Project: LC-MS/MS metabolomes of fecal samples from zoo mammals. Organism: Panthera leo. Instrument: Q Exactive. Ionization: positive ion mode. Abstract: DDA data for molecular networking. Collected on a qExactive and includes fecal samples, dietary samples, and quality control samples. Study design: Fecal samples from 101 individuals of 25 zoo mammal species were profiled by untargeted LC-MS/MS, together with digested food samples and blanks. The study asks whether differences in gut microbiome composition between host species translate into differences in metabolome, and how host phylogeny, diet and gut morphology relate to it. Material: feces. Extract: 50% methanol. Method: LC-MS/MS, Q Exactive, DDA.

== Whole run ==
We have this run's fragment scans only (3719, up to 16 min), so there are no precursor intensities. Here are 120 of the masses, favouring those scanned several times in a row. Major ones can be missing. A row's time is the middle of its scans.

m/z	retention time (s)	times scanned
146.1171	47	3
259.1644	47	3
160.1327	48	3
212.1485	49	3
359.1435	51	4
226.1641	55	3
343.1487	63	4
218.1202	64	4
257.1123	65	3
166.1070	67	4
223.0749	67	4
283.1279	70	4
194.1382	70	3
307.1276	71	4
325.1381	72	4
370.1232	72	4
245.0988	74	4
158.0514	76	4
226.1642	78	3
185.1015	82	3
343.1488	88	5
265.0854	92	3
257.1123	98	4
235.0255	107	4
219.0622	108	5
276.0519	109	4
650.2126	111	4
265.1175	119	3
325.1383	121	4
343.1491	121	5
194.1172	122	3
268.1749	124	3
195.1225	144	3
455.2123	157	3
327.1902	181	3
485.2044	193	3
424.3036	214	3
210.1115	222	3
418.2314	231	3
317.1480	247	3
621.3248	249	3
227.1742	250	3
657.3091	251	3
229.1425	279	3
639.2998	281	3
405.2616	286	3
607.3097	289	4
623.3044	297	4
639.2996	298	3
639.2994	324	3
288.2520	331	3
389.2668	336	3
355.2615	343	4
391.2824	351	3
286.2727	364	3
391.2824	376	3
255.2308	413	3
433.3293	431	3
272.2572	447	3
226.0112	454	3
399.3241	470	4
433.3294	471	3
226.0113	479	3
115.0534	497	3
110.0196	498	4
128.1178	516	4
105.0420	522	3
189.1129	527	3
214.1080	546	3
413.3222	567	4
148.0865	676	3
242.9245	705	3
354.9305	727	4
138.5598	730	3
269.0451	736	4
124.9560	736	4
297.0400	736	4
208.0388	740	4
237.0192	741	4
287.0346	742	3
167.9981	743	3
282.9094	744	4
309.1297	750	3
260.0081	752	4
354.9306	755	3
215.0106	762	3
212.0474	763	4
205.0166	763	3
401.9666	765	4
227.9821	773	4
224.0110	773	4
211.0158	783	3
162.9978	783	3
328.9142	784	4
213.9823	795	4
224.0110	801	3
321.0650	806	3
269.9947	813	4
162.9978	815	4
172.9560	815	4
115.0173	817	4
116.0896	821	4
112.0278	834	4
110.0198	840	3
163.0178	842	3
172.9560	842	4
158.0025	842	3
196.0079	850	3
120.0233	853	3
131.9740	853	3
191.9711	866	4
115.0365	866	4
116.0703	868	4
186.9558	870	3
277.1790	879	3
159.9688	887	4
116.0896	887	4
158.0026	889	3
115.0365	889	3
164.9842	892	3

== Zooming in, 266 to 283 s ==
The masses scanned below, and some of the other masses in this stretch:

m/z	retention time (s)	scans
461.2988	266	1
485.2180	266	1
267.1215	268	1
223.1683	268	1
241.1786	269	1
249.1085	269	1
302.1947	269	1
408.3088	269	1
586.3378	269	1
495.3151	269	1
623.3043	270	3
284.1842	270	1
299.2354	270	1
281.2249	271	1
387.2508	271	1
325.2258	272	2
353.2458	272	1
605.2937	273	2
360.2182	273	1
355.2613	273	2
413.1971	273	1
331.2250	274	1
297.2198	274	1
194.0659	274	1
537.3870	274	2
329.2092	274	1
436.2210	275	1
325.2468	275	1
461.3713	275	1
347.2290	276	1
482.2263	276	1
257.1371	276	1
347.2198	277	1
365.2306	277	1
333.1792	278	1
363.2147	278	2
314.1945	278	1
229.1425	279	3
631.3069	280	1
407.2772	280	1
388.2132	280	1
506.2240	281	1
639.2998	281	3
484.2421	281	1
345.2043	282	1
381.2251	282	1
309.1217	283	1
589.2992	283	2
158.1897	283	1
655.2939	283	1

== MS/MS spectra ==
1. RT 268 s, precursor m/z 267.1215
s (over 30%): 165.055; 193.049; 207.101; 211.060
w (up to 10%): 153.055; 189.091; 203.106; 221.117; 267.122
Ion C14H19O5+, likely [M+H]+ of C14H18O5; structure open.
Peak formulas, by exact mass: 267.122: precursor; 221.117: C13H17O3+ (CH2O2 lost); 211.060: C10H11O5+ (C4H8 lost); 207.101: C12H15O3+ (C2H4O2 lost); 203.106: C13H15O2+ (CH2O2 + H2O lost); 193.049: C10H9O4+ (C4H10O lost); 189.091: C12H13O2+ (C2H6O3 lost); 165.055: C9H9O3+; 153.055: C8H9O3+

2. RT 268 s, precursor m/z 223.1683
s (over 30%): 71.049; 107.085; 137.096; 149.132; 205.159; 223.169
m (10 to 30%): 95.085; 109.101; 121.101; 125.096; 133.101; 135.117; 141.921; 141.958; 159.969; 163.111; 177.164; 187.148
Composition C14H23O2+; not identified further.
Peak formulas, by exact mass: 223.169: precursor; 205.159: C14H21O+ (H2O lost); 187.148: C14H19+ (2 H2O lost); 177.164: C13H21+ (CH2O2 lost); 163.111: C11H15O+ (C3H8O lost); 149.132: C11H17+ (C3H6O2 lost); 137.096: C9H13O+ (C5H10O lost); 135.117: C10H15+ (C4H8O2 lost); 133.101: C10H13+ (C4H10O2 lost); 125.096: C8H13O+ (C6H10O lost); 121.101: C9H13+; 109.101: C8H13+; 107.085: C8H11+; 95.085: C7H11+; 71.049: C4H7O+

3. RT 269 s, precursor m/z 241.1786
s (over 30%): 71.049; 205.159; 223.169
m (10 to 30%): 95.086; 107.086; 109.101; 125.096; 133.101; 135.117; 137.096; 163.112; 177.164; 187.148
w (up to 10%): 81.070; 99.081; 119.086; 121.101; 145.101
Ion C14H25O3+, likely [M+H]+ of C14H24O3; structure open.
Peak formulas, by exact mass: 223.169: C14H23O2+ (H2O lost); 205.159: C14H21O+ (2 H2O lost); 187.148: C14H19+ (3 H2O lost); 177.164: C13H21+ (CH2O2 + H2O lost); 163.112: C11H15O+; 145.101: C11H13+; 137.096: C9H13O+; 135.117: C10H15+; 125.096: C8H13O+; 121.101: C9H13+; 119.086: C9H11+; 109.101: C8H13+; 107.086: C8H11+; 99.081: C6H11O+; 95.086: C7H11+; 81.070: C6H9+; 71.049: C4H7O+

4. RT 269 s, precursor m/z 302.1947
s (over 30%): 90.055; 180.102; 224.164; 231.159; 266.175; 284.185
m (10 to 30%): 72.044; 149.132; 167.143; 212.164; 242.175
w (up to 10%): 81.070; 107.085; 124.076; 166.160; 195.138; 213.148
Ion C15H28NO5+, likely [M+H]+ of C15H27NO5; structure open.
Peak formulas, by exact mass: 284.185: C15H26NO4+ (H2O lost); 266.175: C15H24NO3+ (2 H2O lost); 242.175: C13H24NO3+ (C2H4O2 lost); 231.159: C12H23O4+ (C3H5NO lost); 224.164: C13H22NO2+ (C2H6O3 lost); 213.148: C12H21O3+ (C3H7NO2 lost); 212.164: C12H22NO2+ (C3H6O3 lost); 195.138: C12H19O2+; 167.143: C11H19O+; 149.132: C11H17+; 124.076: C7H10NO+; 107.085: C8H11+; 90.055: C3H8NO2+; 81.070: C6H9+; 72.044: C3H6NO+
Ranked candidates for C15H27NO5 [M+H]+: O=C(O)CCCCCCCCCCC(=O)NCCC(=O)O (in silico): 19%; 12-(1-carboxyethylamino)-12-oxododecanoic acid, CC(NC(=O)CCCCCCCCCCC(=O)O)C(=O)O (in silico): 3%; none of these: 78%

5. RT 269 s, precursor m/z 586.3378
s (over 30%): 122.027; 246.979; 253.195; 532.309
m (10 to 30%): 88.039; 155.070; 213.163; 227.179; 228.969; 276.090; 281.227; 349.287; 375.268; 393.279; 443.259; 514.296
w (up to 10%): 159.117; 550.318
Ion C30H52NO8S+, likely [M+H]+ of C30H51NO8S; structure open.
Peak formulas, by exact mass: 550.318: C30H48NO6S+ (2 H2O lost); 532.309: C30H46NO5S+ (3 H2O lost); 514.296: C27H46O7S+•; 393.279: C27H37O2+; 375.268: C27H35O+; 281.227: C21H29+; 276.090: C11H18NO5S+; 253.195: C19H25+; 227.179: C17H23+; 213.163: C16H21+; 159.117: C12H15+; 155.070: C8H11O3+; 122.027: C3H8NO2S+; 88.039: C3H6NO2+

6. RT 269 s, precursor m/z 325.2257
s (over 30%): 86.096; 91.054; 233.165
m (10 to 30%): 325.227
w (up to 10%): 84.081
[M]+, C21H29N2O, CC[N+](CC)(CC(=O)Nc1c(C)cccc1C)Cc1ccccc1, Denatonium [level 2].
Peak formulas, by exact mass: 325.227: precursor; 233.165: C14H21N2O+ (C7H8 lost); 91.054: C7H7+ benzyl/tropylium; 86.096: C5H12N+; 84.081: C5H10N+

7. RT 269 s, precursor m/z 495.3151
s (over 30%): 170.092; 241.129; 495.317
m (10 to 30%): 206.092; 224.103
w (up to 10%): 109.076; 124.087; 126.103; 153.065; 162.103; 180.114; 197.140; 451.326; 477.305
Best ion formula, uncertain: C25H43N4O6+.
Peak formulas, by exact mass: 495.317: precursor; 451.326: C24H43N4O4+ (CO2 lost); 241.129: C10H17N4O3+; 224.103: C10H14N3O3+; 206.092: C10H12N3O2+; 197.140: C9H17N4O+; 180.114: C9H14N3O+; 170.092: C7H12N3O2+; 162.103: C9H12N3+; 153.065: C7H9N2O2+; 126.103: C6H12N3+; 124.087: C6H10N3+; 109.076: C6H9N2+

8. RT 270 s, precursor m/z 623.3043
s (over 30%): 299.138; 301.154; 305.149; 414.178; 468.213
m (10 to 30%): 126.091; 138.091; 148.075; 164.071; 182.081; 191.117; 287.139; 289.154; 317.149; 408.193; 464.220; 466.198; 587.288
Ion C33H43N4O8+, likely [M+H]+ of C33H42N4O8; structure open.
Peak formulas, by exact mass: 468.213: C25H30N3O6+; 466.198: C25H28N3O6+; 464.220: C28H32O6+•; 414.178: C22H26N2O6+•; 408.193: C23H26N3O4+; 317.149: C17H21N2O4+; 305.149: C16H21N2O4+; 301.154: C17H21N2O3+; 299.138: C17H19N2O3+; 289.154: C16H21N2O3+; 287.139: C16H19N2O3+; 191.117: C11H15N2O+; 182.081: C9H12NO3+; 164.071: C9H10NO2+; 148.075: C9H10NO+; 138.091: C8H12NO+; 126.091: C7H12NO+

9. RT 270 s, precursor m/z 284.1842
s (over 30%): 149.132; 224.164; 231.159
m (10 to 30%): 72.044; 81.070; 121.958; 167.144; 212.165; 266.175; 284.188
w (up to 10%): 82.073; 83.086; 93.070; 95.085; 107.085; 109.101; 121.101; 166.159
Elutes with scan 4, and the two masses fit one molecule, C15H27NO5, as [M+H]+ there and [M+H-H2O]+ here. So this ion is probably C15H26NO4+.
Peak formulas, by exact mass: 284.188: precursor; 266.175: C15H24NO3+ (H2O lost); 231.159: C12H23O4+ (C3H3N lost); 224.164: C13H22NO2+ (C2H4O2 lost); 212.165: C12H22NO2+ (C3H4O2 lost); 167.144: C11H19O+; 166.159: C11H20N+; 149.132: C11H17+; 121.101: C9H13+; 109.101: C8H13+; 107.085: C8H11+; 95.085: C7H11+; 93.070: C7H9+; 83.086: C6H11+; 81.070: C6H9+; 72.044: C3H6NO+

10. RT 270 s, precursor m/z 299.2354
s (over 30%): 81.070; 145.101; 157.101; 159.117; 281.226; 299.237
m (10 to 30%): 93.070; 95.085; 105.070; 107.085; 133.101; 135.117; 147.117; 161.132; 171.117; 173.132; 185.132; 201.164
Composition C21H31O+; not identified further.
Peak formulas, by exact mass: 299.237: precursor; 281.226: C21H29+ (H2O lost); 201.164: C15H21+ (C6H10O lost); 185.132: C14H17+; 173.132: C13H17+; 171.117: C13H15+; 161.132: C12H17+; 159.117: C12H15+; 157.101: C12H13+; 147.117: C11H15+; 145.101: C11H13+; 135.117: C10H15+; 133.101: C10H13+; 107.085: C8H11+; 105.070: C8H9+; 95.085: C7H11+; 93.070: C7H9+; 81.070: C6H9+
Ranked candidates for C21H32O2 [M+H-H2O]+: 5beta-pregnan-3,20-dione, CC(=O)C1CCC2C3CCC4CC(=O)CCC4(C)C3CCC12C: 13%; CC(=O)C1CCC2C3CC=C4CCCCC4(C)C3C(O)CC12C: 7%; CC(=O)C1CCC2C3CCC4CC=CCC4(C)C3CC(O)C12C (in silico): 3%; none of these: 77%

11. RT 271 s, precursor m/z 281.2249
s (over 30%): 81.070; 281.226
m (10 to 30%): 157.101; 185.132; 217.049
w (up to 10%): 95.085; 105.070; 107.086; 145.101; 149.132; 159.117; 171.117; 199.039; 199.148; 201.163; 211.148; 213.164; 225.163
Composition C21H29+; not identified further.
Peak formulas, by exact mass: 281.226: precursor; 225.163: C17H21+ (C4H8 lost); 213.164: C16H21+ (C5H8 lost); 211.148: C16H19+ (C5H10 lost); 201.163: C15H21+ (C6H8 lost); 199.148: C15H19+ (C6H10 lost); 185.132: C14H17+ (C7H12 lost); 171.117: C13H15+; 159.117: C12H15+; 157.101: C12H13+; 149.132: C11H17+; 145.101: C11H13+; 107.086: C8H11+; 105.070: C8H9+; 95.085: C7H11+; 81.070: C6H9+

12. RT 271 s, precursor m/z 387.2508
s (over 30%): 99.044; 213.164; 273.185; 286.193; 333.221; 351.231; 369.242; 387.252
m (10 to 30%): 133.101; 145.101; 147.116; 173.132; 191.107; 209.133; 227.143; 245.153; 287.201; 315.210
Composition C24H35O4+; not identified further.
Peak formulas, by exact mass: 387.252: precursor; 369.242: C24H33O3+ (H2O lost); 351.231: C24H31O2+ (2 H2O lost); 333.221: C24H29O+ (3 H2O lost); 315.210: C24H27+; 287.201: C19H27O2+; 286.193: C19H26O2+•; 273.185: C18H25O2+; 245.153: C16H21O2+; 227.143: C16H19O+; 213.164: C16H21+; 209.133: C16H17+; 191.107: C12H15O2+; 173.132: C13H17+; 147.116: C11H15+; 145.101: C11H13+; 133.101: C10H13+; 99.044: C5H7O2+

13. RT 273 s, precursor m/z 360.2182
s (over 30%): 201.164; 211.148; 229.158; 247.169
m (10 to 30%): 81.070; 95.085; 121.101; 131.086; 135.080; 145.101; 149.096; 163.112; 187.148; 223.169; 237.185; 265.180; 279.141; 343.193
Best ion formula, uncertain: C18H34NO4S+.
Peak formulas, by exact mass: 343.193: C18H31O4S+ (NH3 lost); 279.141: C16H23O2S+; 265.180: C16H25O3+; 247.169: C16H23O2+; 237.185: C15H25O2+; 229.158: C16H21O+; 223.169: C14H23O2+; 211.148: C16H19+; 201.164: C15H21+; 187.148: C14H19+; 163.112: C11H15O+; 149.096: C10H13O+; 145.101: C11H13+; 135.080: C9H11O+; 131.086: C10H11+; 121.101: C9H13+; 95.085: C7H11+; 81.070: C6H9+

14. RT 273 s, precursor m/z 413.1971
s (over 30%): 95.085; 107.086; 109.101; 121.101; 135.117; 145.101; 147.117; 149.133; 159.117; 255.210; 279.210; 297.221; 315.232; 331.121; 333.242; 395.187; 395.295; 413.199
Best ion formula, uncertain: C21H33O6S+.
Peak formulas, by exact mass: 413.199: precursor; 333.242: C21H33O3+ (SO3 lost); 331.121: C15H23O6S+ (C6H10 lost); 315.232: C21H31O2+ (H2O4S lost); 255.210: C19H27+; 159.117: C12H15+; 149.133: C11H17+; 147.117: C11H15+; 145.101: C11H13+; 135.117: C10H15+; 121.101: C9H13+; 109.101: C8H13+; 107.086: C8H11+; 95.085: C7H11+

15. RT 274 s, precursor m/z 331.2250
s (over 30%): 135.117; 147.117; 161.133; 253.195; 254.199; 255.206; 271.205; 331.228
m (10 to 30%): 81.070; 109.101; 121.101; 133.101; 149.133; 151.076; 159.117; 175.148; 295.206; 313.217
Ion C21H31O3+, likely [M+H]+ of C21H30O3; structure open.
Peak formulas, by exact mass: 331.228: precursor; 313.217: C21H29O2+ (H2O lost); 295.206: C21H27O+ (2 H2O lost); 271.205: C19H27O+ (C2H4O2 lost); 253.195: C19H25+ (C2H6O3 lost); 175.148: C13H19+; 161.133: C12H17+; 159.117: C12H15+; 151.076: C9H11O2+; 149.133: C11H17+; 147.117: C11H15+; 135.117: C10H15+; 133.101: C10H13+; 121.101: C9H13+; 109.101: C8H13+; 81.070: C6H9+
Ranked candidates for C21H30O3 [M+H]+: CC12CCC(O)CC1=CCC1C2CCC2(C)C1CC1CC(=O)OC12: 6%; CC(=O)OC1CCC2(C)C(CCC3C4=CCC(=O)C4(C)CCC32)C1: 5%; CC12CCC3C(CCC4CC(CC(=O)O)=CCC43C)C1CCC2=O: 4%; CC12CCC3C(CCC4CC5OC(=O)CC5CC43C)C1CCC2=O: 4%; none of these: 81%

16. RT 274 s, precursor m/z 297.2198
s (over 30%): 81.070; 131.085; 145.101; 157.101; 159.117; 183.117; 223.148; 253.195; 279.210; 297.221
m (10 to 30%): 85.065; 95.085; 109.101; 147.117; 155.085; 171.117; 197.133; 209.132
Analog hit: pregnenolone | CC(=O)C1CCC2C3CC=C4CC(O)CCC4(C)C3CCC12C | [M+H-H2O]+ | delta -2.0157 | -H2. (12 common, 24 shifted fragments) That gives C21H29O+. Treat the relationship as a lead only.
Peak formulas, by exact mass: 297.221: precursor; 279.210: C21H27+ (H2O lost); 253.195: C19H25+ (C2H4O lost); 223.148: C17H19+ (C4H10O lost); 209.132: C16H17+ (C5H12O lost); 197.133: C15H17+; 183.117: C14H15+; 171.117: C13H15+; 159.117: C12H15+; 157.101: C12H13+; 155.085: C12H11+; 147.117: C11H15+; 145.101: C11H13+; 131.085: C10H11+; 109.101: C8H13+; 95.085: C7H11+; 85.065: C5H9O+; 81.070: C6H9+

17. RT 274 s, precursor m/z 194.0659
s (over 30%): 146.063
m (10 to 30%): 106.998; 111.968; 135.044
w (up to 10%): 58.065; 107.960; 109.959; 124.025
Ion C7H16NOS2+, likely [M+H]+ of C7H15NOS2; structure open.
Peak formulas, by exact mass: 146.063: C6H12NOS+ (CH4S lost); 124.025: C3H10NS2+ (C4H6O lost); 106.998: C3H7S2+ (C4H9NO lost); 58.065: C3H8N+
Ranked candidates for C7H15NOS2 [M+H]+: CSSCCNC(=O)C(C)C (in silico): 21%; none of these: 79%

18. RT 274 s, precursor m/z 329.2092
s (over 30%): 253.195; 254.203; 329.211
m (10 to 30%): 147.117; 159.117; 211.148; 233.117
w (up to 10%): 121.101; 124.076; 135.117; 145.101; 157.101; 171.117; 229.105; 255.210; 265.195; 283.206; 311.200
Composition C21H29O3+; not identified further.
Peak formulas, by exact mass: 329.211: precursor; 311.200: C21H27O2+ (H2O lost); 283.206: C20H27O+ (CH2O2 lost); 265.195: C20H25+ (CH2O2 + H2O lost); 255.210: C19H27+ (C2H2O3 lost); 254.203: C19H26+•; 253.195: C19H25+ (C2H4O3 lost); 233.117: C14H17O3+ (C7H12 lost); 211.148: C16H19+; 171.117: C13H15+; 159.117: C12H15+; 157.101: C12H13+; 147.117: C11H15+; 145.101: C11H13+; 135.117: C10H15+; 121.101: C9H13+

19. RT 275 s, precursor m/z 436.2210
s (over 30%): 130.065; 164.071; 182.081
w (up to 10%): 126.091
Best ion formula, uncertain: C25H30N3O4+.
Peak formulas, by exact mass: 182.081: C9H12NO3+; 164.071: C9H10NO2+; 130.065: C9H8N+; 126.091: C7H12NO+

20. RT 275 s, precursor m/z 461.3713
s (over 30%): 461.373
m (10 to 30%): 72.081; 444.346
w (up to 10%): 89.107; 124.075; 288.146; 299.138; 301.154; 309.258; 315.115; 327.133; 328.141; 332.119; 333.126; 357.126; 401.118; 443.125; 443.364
Ion C28H49N2O3+, likely [M+H]+ of C28H48N2O3; structure open.
Peak formulas, by exact mass: 461.373: precursor; 444.346: C28H46NO3+ (NH3 lost); 443.364: C28H47N2O2+ (H2O lost); 124.075: C7H10NO+; 89.107: C4H13N2+; 72.081: C4H10N+
Ranked candidates for C28H48N2O3 [M+H]+: CC(CCC(=O)NCCCCN)C1CCC2C3C(=O)CC4CC(O)CCC4(C)C3CCC12C (in silico): 10%; CC(CCC(=O)NCCCCN)C1CCC2C3CCC4CC(O)CCC4(C)C3CC(=O)C12C (in silico): 5%; none of these: 85%

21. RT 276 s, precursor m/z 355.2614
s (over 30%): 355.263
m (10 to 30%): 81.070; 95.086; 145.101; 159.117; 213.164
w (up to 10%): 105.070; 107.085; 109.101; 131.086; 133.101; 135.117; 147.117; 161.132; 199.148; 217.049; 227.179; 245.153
Level 4: C24H35O2+.
Peak formulas, by exact mass: 355.263: precursor; 245.153: C16H21O2+; 227.179: C17H23+; 213.164: C16H21+; 199.148: C15H19+; 161.132: C12H17+; 159.117: C12H15+; 147.117: C11H15+; 145.101: C11H13+; 135.117: C10H15+; 133.101: C10H13+; 131.086: C10H11+; 109.101: C8H13+; 107.085: C8H11+; 105.070: C8H9+; 95.086: C7H11+; 81.070: C6H9+

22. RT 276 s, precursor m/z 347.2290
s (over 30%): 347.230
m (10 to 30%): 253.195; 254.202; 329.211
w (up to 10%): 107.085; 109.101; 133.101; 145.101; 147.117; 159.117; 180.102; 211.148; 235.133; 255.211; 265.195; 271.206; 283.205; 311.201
Fragments with one fitting formula: 147.117 C11H15+, 145.101 C11H13+, 133.101 C10H13+, 109.101 C8H13+, 107.085 C8H11+. No confident formula. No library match.

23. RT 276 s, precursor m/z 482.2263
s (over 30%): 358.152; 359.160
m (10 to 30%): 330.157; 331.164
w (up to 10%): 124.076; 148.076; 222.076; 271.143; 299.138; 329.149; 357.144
Best ion formula, uncertain: C26H32N3O6+. Possibly formed in the source.
Peak formulas, by exact mass: 359.160: C19H23N2O5+; 358.152: C19H22N2O5+•; 357.144: C19H21N2O5+; 331.164: C18H23N2O4+; 330.157: C18H22N2O4+•; 329.149: C18H21N2O4+; 299.138: C17H19N2O3+; 271.143: C16H19N2O2+; 222.076: C11H12NO4+; 148.076: C9H10NO+; 124.076: C7H10NO+

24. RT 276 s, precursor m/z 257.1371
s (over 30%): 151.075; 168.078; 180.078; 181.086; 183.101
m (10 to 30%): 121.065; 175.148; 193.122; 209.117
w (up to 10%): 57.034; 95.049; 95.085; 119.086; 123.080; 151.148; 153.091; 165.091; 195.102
Ion C13H21O5+, likely [M+H]+ of C13H20O5; structure open.
Peak formulas, by exact mass: 209.117: C12H17O3+ (CH4O2 lost); 195.102: C11H15O3+ (C2H6O2 lost); 193.122: C12H17O2+ (CH2O2 + H2O lost); 183.101: C10H15O3+ (C3H6O2 lost); 181.086: C10H13O3+ (C3H8O2 lost); 180.078: C10H12O3+•; 168.078: C9H12O3+•; 165.091: C10H13O2+ (C3H8O3 lost); 153.091: C9H13O2+; 151.148: C11H19+; 151.075: C9H11O2+; 123.080: C8H11O+; 121.065: C8H9O+; 119.086: C9H11+; 95.085: C7H11+; 95.049: C6H7O+; 57.034: C3H5O+

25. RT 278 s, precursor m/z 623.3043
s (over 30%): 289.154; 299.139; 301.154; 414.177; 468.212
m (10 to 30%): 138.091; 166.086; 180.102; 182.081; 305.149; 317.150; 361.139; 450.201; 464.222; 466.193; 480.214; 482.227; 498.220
Ion C33H43N4O8+, likely [M+H]+ of C33H42N4O8; structure open. Class: Tetrapyrroles and derivatives.
Peak formulas, by exact mass: 482.227: C26H32N3O6+; 480.214: C26H30N3O6+; 468.212: C25H30N3O6+; 464.222: C31H30NO3+; 450.201: C25H28N3O5+; 414.177: C22H26N2O6+•; 361.139: C18H21N2O6+; 317.150: C17H21N2O4+; 305.149: C16H21N2O4+; 301.154: C17H21N2O3+; 299.139: C17H19N2O3+; 289.154: C16H21N2O3+; 182.081: C9H12NO3+; 180.102: C10H14NO2+; 166.086: C9H12NO2+; 138.091: C8H12NO+

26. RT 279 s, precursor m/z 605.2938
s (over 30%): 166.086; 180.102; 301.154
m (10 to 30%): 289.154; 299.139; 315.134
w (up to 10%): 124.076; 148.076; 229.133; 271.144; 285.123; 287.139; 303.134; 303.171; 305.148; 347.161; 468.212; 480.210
Comes out with scan 8, and together they fit one molecule, C33H42N4O8, as [M+H]+ there and [M+H-H2O]+ here. So this ion is probably C33H41N4O7+.
Peak formulas, by exact mass: 468.212: C25H30N3O6+; 347.161: C18H23N2O5+; 315.134: C17H19N2O4+; 305.148: C16H21N2O4+; 303.171: C17H23N2O3+; 303.134: C16H19N2O4+; 301.154: C17H21N2O3+; 299.139: C17H19N2O3+; 289.154: C16H21N2O3+; 287.139: C16H19N2O3+; 285.123: C16H17N2O3+; 271.144: C16H19N2O2+; 229.133: C14H17N2O+; 180.102: C10H14NO2+; 166.086: C9H12NO2+; 148.076: C9H10NO+; 124.076: C7H10NO+

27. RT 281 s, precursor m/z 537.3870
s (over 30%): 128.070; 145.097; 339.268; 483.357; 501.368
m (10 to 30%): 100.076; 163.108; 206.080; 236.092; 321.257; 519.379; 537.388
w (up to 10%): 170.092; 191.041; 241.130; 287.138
Ion C30H53N2O6+, likely [M+H]+ of C30H52N2O6; structure open. Class: Steroids and steroid derivatives.
Peak formulas, by exact mass: 537.388: precursor; 519.379: C30H51N2O5+ (H2O lost); 501.368: C30H49N2O4+ (2 H2O lost); 483.357: C30H47N2O3+ (3 H2O lost); 287.138: C16H19N2O3+; 236.092: C12H14NO4+; 206.080: C11H12NO3+; 163.108: C6H15N2O3+; 145.097: C6H13N2O2+; 128.070: C6H10NO2+; 100.076: C5H10NO+
Ranked candidates for C30H52N2O6 [M+H]+: CC(CCC(=O)NC(CCC(O)CN)C(=O)O)C1CCC2C3CCC4CC(O)CCC4(C)C3CC(O)C12C (in silico): 15%; CC(CCC(=O)NC(C(=O)O)C(O)CCCN)C1CCC2C3CCC4CC(O)CCC4(C)C3CC(O)C12C (in silico): 5%; none of these: 80%

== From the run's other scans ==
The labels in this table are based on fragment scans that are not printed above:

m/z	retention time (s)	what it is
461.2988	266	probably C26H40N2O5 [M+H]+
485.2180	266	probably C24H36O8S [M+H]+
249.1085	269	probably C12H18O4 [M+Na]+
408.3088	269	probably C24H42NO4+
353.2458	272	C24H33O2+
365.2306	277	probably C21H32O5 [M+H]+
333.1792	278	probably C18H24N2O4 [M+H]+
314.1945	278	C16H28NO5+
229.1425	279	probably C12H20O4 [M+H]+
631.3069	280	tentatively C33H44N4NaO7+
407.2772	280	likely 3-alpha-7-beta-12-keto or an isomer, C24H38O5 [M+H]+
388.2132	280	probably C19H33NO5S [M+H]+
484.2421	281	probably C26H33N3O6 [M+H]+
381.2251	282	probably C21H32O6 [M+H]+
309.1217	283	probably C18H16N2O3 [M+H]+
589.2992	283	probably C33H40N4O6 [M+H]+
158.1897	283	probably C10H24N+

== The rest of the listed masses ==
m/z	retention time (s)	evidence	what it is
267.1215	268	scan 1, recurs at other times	probably C14H18O5 [M+H]+ (perhaps background, or a peak's tail)
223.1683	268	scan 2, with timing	probably [M+H-H2O]+ of the molecule that gives 241.1786 (C14H24O3)
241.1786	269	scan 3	probably C14H24O3 [M+H]+
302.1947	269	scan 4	probably C15H27NO5 [M+H]+
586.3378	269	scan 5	probably C30H51NO8S [M+H]+
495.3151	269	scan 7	tentatively C25H43N4O6+
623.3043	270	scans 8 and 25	probably C33H42N4O8 [M+H]+
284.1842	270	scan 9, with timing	probably [M+H-H2O]+ of the molecule that gives 302.1947 (C15H27NO5)
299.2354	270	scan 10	C21H31O+
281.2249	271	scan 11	C21H29+
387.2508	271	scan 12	C24H35O4+
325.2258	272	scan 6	putatively Denatonium, C21H29N2O [M]+, usually a lab contaminant
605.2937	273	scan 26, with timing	probably [M+H-H2O]+ of the molecule that gives 623.3043 (C33H42N4O8)
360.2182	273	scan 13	tentatively C18H34NO4S+
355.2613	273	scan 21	C24H35O2+
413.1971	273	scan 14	tentatively C21H33O6S+
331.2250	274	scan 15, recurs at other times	probably C21H30O3 [M+H]+ (perhaps background, or a peak's tail)
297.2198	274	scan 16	C21H29O+
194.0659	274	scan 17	probably C7H15NOS2 [M+H]+
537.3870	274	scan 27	probably C30H52N2O6 [M+H]+
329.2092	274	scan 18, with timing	probably [M+H-2H2O]+ of the molecule that gives 365.2306 (C21H32O5)
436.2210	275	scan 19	tentatively C25H30N3O4+
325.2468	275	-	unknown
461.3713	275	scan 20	probably C28H48N2O3 [M+H]+
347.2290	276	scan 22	unknown
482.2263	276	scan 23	tentatively C26H32N3O6+
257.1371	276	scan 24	probably C13H20O5 [M+H]+
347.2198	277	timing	probably [M+H-H2O]+ of the molecule that gives 365.2306 (C21H32O5)
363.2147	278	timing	probably [M+H-H2O]+ of the molecule that gives 381.2251 (C21H32O6)
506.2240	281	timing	probably [M+Na]+ of the molecule that gives 484.2421 (C26H33N3O6)
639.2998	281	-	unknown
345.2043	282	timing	probably [M+H-2H2O]+ of the molecule that gives 381.2251 (C21H32O6)
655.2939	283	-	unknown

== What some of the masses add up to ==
- At 269 s, 2 masses probably come from one molecule, C14H24O3: 241.1786 [M+H]+ and 223.1683 [M+H-H2O]+.
- At 269 s, 2 masses probably come from one molecule, C15H27NO5: 302.1947 [M+H]+ and 284.1842 [M+H-H2O]+.
- At 270 s, 2 masses probably come from one molecule, C33H42N4O8: 623.3043 [M+H]+ and 605.2937 [M+H-H2O]+.
- At 277 s, 3 masses probably come from one molecule, C21H32O5: 365.2306 [M+H]+, 347.2198 [M+H-H2O]+ and 329.2092 [M+H-2H2O]+.
- At 281 s, 2 masses probably come from one molecule, C26H33N3O6: 484.2421 [M+H]+ and 506.2240 [M+Na]+.
- At 282 s, 3 masses probably come from one molecule, C21H32O6: 381.2251 [M+H]+, 363.2147 [M+H-H2O]+ and 345.2043 [M+H-2H2O]+.